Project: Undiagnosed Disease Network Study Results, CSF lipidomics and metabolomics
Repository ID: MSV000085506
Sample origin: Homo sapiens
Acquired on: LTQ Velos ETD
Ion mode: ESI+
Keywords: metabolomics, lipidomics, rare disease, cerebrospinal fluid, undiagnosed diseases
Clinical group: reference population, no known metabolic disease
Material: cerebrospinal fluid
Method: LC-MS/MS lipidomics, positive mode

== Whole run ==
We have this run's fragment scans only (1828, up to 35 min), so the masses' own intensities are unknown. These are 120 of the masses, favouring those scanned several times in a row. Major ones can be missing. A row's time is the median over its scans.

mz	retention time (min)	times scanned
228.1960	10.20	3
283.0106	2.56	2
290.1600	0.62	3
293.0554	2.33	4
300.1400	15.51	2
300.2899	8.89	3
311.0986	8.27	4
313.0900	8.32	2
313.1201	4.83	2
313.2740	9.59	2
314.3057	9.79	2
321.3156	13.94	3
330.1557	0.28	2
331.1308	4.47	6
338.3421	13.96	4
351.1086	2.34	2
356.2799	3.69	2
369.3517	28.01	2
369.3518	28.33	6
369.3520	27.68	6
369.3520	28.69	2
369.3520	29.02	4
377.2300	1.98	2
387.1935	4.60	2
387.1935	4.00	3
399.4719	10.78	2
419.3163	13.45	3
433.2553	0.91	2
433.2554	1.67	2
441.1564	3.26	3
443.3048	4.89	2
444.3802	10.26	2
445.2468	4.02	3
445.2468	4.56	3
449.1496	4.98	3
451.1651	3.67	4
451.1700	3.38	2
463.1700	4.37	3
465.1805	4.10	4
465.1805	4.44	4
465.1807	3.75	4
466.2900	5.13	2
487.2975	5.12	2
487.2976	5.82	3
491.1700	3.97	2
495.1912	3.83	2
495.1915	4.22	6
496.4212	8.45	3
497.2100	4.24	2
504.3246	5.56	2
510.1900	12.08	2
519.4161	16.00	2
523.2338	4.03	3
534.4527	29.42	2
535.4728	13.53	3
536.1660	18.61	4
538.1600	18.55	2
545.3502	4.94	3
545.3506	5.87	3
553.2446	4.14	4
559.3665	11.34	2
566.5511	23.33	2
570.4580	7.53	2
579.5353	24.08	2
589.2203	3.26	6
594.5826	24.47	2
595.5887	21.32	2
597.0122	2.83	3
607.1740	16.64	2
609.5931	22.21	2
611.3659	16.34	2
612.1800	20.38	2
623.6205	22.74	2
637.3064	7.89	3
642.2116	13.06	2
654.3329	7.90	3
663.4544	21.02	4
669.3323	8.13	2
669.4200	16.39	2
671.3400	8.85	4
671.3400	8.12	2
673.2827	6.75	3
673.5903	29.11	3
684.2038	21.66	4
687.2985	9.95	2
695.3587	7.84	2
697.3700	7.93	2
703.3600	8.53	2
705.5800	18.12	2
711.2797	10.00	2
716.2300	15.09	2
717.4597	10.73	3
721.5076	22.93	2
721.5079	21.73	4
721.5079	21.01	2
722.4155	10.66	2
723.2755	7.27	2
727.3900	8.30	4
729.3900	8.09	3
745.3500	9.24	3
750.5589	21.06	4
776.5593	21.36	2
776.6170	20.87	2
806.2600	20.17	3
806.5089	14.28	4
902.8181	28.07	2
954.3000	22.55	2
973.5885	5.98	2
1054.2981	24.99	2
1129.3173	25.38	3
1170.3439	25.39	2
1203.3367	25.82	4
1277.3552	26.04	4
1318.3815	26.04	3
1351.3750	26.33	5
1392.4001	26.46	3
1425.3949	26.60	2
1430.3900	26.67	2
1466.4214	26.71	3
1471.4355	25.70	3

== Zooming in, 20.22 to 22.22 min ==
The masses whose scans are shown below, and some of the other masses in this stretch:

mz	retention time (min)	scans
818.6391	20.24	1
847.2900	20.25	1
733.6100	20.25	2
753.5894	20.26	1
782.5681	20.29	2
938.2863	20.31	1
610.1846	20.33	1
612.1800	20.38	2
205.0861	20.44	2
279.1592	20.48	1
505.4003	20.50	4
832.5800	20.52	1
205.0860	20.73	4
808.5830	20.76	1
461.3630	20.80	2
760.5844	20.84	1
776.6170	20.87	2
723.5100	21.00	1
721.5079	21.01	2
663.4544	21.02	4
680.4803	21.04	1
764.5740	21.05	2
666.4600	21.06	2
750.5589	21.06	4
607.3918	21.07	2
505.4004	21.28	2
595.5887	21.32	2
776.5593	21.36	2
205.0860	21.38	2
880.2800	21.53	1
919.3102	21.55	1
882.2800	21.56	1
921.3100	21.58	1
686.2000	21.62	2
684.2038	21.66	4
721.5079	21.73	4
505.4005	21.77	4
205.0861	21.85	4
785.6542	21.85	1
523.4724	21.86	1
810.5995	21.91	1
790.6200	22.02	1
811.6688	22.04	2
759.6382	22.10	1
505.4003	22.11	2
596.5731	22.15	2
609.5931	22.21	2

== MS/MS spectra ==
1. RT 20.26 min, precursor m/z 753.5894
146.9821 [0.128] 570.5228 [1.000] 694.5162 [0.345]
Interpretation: Likely the lipid SM 36:1;O2 (C41H83N2O6P, [M+Na]+).
Peak assignments: 694.5162 C38H74NNaO6P+; 146.9821 C2H5NaO4P+

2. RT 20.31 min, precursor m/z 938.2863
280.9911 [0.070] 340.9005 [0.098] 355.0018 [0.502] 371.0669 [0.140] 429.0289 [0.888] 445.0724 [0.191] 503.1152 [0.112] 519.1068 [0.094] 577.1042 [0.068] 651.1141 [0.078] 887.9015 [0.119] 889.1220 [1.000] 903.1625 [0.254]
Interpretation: Reads as siloxane background ion. This scan alone may not settle the call.

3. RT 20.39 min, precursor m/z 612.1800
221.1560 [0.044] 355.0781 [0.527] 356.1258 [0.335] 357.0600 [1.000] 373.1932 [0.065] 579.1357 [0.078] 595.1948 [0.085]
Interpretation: Reads as siloxane background ion. This scan alone may not settle the call.

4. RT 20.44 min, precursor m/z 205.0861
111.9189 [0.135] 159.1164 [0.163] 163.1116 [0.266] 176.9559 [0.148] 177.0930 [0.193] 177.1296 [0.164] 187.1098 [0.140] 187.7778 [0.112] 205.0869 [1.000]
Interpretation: Composition C12H13O3+; not identified further. This scan alone may not settle the call.

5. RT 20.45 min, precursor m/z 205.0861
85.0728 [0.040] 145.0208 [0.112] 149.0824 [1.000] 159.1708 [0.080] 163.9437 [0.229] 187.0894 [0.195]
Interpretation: Ion formula probably C12H13O3+. This scan alone may not settle the call. Much of the strong signal is not assigned to this ion.

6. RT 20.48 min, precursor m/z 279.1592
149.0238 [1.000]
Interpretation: Ion C16H23O4+, likely [M+H]+ of C16H22O4; structure open. Class: Benzene and substituted derivatives.
Peak assignments: 149.0238 C8H5O3+
Structure candidates for C16H22O4 [M+H]+, most likely first: 0.34 Dibutyl phthalate, CCCCOC(=O)c1ccccc1C(=O)OCCCC; 0.05 Diisobutyl phthalate, CC(C)COC(=O)c1ccccc1C(=O)OCC(C)C; 0.05 Octyl hydrogen phthalate, CCCCCCCCOC(=O)c1ccccc1C(=O)O; 0.56 none of these

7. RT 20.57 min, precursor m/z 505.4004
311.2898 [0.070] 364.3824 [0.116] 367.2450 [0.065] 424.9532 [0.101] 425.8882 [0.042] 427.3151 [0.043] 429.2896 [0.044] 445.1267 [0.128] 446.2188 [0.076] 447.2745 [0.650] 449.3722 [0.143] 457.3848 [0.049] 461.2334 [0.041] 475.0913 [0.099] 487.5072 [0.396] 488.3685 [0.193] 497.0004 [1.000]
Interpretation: Ion formula probably C30H53N2O4+. This scan alone may not settle the call. Much of the strong signal is not assigned to this ion.

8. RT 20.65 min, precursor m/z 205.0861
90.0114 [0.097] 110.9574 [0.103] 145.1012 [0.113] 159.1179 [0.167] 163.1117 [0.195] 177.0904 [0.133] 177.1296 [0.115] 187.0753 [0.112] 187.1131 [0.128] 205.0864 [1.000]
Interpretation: Ion formula probably C12H13O3+.

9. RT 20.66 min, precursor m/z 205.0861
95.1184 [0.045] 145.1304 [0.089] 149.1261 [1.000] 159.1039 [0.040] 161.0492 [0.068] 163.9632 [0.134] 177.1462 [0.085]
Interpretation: Ion formula probably C12H13O3+. This scan alone may not settle the call. Much of the strong signal is not assigned to this ion.

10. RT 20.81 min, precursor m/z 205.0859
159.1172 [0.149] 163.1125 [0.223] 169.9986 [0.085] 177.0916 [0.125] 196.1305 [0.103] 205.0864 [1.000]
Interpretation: Ion formula probably C12H13O3+.

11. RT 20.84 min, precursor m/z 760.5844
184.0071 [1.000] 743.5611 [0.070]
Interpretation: Composition C42H83NO8P+; not identified further. Class: Glycerophospholipids. This scan alone may not settle the call.
Peak assignments: 743.5611 C42H80O8P+

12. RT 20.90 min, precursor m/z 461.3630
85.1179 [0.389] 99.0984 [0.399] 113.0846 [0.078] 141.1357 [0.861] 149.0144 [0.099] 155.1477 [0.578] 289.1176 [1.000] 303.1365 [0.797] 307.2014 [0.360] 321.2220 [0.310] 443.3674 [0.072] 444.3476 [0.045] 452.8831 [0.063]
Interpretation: Composition C29H49O4+; not identified further. This scan alone may not settle the call. Much of the strong signal is not assigned to this ion.

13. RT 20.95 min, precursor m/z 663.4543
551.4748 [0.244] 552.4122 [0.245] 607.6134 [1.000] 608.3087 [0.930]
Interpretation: Composition C42H64O4P+; not identified further. This scan alone may not settle the call. Much of the strong signal is not assigned to this ion.

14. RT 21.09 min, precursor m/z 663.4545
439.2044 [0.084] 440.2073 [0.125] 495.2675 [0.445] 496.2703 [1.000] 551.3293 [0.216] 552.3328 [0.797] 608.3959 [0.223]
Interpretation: Likely Tris(2,4-di-tert-butylphenyl)phosphate, CC(C)(C)c1ccc(OP(=O)(Oc2ccc(C(C)(C)C)cc2C(C)(C)C)Oc2ccc(C(C)(C)C)cc2C(C)(C)C)c(C(C)(C)C)c1 (C42H63O4P, [M+H]+). Class: Organic phosphoric acids and derivatives.
Peak assignments: 551.3293 C34H48O4P+; 495.2675 C30H40O4P+; 439.2044 C26H32O4P+
Structure candidates for C42H63O4P [M+H]+, most likely first: 0.81 Tris(2,4-di-tert-butylphenyl)phosphate, CC(C)(C)c1ccc(OP(=O)(Oc2ccc(C(C)(C)C)cc2C(C)(C)C)Oc2ccc(C(C)(C)C)cc2C(C)(C)C)c(C(C)(C)C)c1; 0.19 none of these

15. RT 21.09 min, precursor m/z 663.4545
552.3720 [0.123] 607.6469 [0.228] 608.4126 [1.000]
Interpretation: Likely Tris(2,4-di-tert-butylphenyl)phosphate, CC(C)(C)c1ccc(OP(=O)(Oc2ccc(C(C)(C)C)cc2C(C)(C)C)Oc2ccc(C(C)(C)C)cc2C(C)(C)C)c(C(C)(C)C)c1 (C42H63O4P, [M+H]+). Class: Organic phosphoric acids and derivatives. This scan alone may not settle the call.
Structure candidates for C42H63O4P [M+H]+, most likely first: 0.78 Tris(2,4-di-tert-butylphenyl)phosphate, CC(C)(C)c1ccc(OP(=O)(Oc2ccc(C(C)(C)C)cc2C(C)(C)C)Oc2ccc(C(C)(C)C)cc2C(C)(C)C)c(C(C)(C)C)c1; 0.22 none of these

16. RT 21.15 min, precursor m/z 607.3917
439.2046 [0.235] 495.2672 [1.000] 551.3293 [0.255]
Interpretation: Ion C38H56O4P+, likely [M+H]+ of C38H55O4P; structure open. Class: Organic phosphoric acids and derivatives.
Peak assignments: 551.3293 C34H48O4P+; 495.2672 C30H40O4P+; 439.2046 C26H32O4P+
Structure candidates for C38H55O4P [M+H]+, most likely first: 0.16 CC(C)(C)c1ccc(OP(=O)(Oc2ccc(C(C)(C)C)cc2C(C)(C)C)Oc2ccc(C(C)(C)C)cc2C(C)(C)C)cc1 (in silico); 0.04 (2-tert-butylphenyl) bis(2,4-ditert-butylphenyl) phosphate, CC(C)(C)c1ccc(OP(=O)(Oc2ccccc2C(C)(C)C)Oc2ccc(C(C)(C)C)cc2C(C)(C)C)c(C(C)(C)C)c1; 0.80 none of these

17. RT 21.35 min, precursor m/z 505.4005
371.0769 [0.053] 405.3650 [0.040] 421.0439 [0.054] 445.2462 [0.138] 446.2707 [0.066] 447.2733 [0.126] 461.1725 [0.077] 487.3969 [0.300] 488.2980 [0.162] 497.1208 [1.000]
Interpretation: Ion formula probably C30H53N2O4+. This scan alone may not settle the call.

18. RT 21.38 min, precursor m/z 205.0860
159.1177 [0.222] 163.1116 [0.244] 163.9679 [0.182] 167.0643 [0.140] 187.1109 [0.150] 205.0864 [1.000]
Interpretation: Composition C12H13O3+; not identified further. This scan alone may not settle the call.

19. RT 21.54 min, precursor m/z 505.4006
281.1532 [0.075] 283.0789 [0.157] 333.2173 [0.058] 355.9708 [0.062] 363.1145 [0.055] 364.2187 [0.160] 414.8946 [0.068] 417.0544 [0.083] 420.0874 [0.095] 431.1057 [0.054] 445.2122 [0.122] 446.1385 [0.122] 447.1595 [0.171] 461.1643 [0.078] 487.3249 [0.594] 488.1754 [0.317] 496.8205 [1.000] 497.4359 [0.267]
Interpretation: Ion formula probably C30H53N2O4+. This scan alone may not settle the call. Much of the strong signal is not assigned to this ion.

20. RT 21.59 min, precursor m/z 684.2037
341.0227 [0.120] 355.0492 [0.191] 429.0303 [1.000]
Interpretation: Reads as siloxane background ion. This scan alone may not settle the call.

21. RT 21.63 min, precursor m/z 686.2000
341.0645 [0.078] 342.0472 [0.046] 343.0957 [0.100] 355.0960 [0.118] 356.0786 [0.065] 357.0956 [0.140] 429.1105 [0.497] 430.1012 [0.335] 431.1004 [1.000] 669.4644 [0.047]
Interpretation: Reads as siloxane background ion. This scan alone may not settle the call.

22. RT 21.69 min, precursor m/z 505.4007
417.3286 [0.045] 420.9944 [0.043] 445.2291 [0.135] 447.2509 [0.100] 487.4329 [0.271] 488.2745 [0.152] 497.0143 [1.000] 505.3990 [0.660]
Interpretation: Ion formula probably C30H53N2O4+. This scan alone may not settle the call. Much of the strong signal is not assigned to this ion.

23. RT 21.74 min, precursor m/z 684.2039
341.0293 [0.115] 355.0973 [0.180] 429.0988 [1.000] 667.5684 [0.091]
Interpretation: Reads as siloxane background ion. This scan alone may not settle the call.

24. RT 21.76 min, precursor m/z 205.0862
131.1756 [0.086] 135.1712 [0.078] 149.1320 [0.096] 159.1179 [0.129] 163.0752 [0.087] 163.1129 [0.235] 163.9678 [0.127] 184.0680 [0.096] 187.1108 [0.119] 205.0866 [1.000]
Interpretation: Ion formula probably C12H13O3+. This scan alone may not settle the call.

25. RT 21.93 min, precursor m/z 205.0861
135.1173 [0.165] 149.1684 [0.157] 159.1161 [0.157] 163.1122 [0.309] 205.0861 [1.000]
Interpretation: Ion formula probably C12H13O3+. This scan alone may not settle the call.

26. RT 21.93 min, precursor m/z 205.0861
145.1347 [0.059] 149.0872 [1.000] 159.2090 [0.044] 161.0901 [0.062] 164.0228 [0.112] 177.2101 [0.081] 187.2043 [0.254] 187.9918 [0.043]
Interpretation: Ion formula probably C12H13O3+. This scan alone may not settle the call. Much of the strong signal is not assigned to this ion.

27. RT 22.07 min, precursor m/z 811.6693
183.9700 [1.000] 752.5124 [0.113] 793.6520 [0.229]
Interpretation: Ion formula probably C47H92N2O6P+. This scan alone may not settle the call. Much of the strong signal is not assigned to this ion.

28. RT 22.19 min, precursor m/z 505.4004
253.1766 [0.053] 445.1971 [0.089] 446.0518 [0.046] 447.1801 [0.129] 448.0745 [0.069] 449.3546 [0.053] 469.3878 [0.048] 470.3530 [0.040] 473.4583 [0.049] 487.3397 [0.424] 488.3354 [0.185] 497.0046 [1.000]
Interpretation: Ion formula probably C30H53N2O4+. This scan alone may not settle the call. Much of the strong signal is not assigned to this ion.

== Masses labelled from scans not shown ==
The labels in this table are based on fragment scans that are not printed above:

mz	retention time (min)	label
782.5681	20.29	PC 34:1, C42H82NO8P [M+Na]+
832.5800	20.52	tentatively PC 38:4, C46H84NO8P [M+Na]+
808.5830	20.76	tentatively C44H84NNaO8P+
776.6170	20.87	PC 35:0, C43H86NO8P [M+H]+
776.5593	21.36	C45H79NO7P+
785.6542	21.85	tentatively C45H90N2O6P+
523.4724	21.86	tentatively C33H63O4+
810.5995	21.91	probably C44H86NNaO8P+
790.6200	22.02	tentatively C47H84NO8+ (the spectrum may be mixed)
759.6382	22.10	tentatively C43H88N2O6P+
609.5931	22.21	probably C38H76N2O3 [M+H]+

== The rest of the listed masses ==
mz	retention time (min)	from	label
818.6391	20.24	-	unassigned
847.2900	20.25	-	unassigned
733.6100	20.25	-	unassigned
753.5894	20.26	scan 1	likely SM 36:1;O2, C41H83N2O6P [M+Na]+
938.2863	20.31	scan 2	probably a siloxane background ion
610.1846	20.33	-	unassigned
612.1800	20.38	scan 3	probably a siloxane background ion
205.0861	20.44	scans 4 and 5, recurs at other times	probably C12H13O3+ (perhaps background, or a peak's tail)
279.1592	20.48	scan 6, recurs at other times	probably C16H22O4 [M+H]+ (perhaps background, or a peak's tail)
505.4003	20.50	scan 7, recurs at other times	tentatively C30H53N2O4+ (the spectrum may be mixed) (perhaps background, or a peak's tail)
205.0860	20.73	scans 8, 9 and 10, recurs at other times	tentatively C12H13O3+ (perhaps background, or a peak's tail)
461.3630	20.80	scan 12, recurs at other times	probably C29H49O4+ (the spectrum may be mixed) (perhaps background, or a peak's tail)
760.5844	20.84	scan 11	probably C42H83NO8P+
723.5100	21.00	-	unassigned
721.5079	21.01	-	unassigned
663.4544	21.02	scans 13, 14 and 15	likely Tris(2,4-di-tert-butylphenyl)phosphate, C42H63O4P [M+H]+, usually a lab contaminant
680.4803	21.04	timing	probably [M+NH4]+ of the molecule that gives 663.4544 (likely Tris(2,4-di-tert-butylphenyl)phosphate), usually a lab contaminant
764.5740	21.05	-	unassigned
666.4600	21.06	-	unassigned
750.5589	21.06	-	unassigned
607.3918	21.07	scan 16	probably C38H55O4P [M+H]+
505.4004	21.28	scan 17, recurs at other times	tentatively C30H53N2O4+ (perhaps background, or a peak's tail)
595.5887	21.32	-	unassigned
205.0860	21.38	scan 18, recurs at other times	probably C12H13O3+ (perhaps background, or a peak's tail)
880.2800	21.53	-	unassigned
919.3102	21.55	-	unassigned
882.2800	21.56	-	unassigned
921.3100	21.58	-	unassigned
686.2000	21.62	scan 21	probably a siloxane background ion
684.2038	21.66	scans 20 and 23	probably a siloxane background ion
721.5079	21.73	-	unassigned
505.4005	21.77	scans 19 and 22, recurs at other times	tentatively C30H53N2O4+ (the spectrum may be mixed) (perhaps background, or a peak's tail)
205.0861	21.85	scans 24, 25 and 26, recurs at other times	tentatively C12H13O3+ (perhaps background, or a peak's tail)
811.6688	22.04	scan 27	tentatively C47H92N2O6P+ (the spectrum may be mixed)
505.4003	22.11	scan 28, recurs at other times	tentatively C30H53N2O4+ (the spectrum may be mixed) (perhaps background, or a peak's tail)
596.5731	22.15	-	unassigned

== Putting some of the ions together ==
- At 21.02 min, 2 masses probably come from one molecule, likely Tris(2,4-di-tert-butylphenyl)phosphate (C42H63O4P), usually a lab contaminant: 663.4544 [M+H]+ and 680.4803 [M+NH4]+.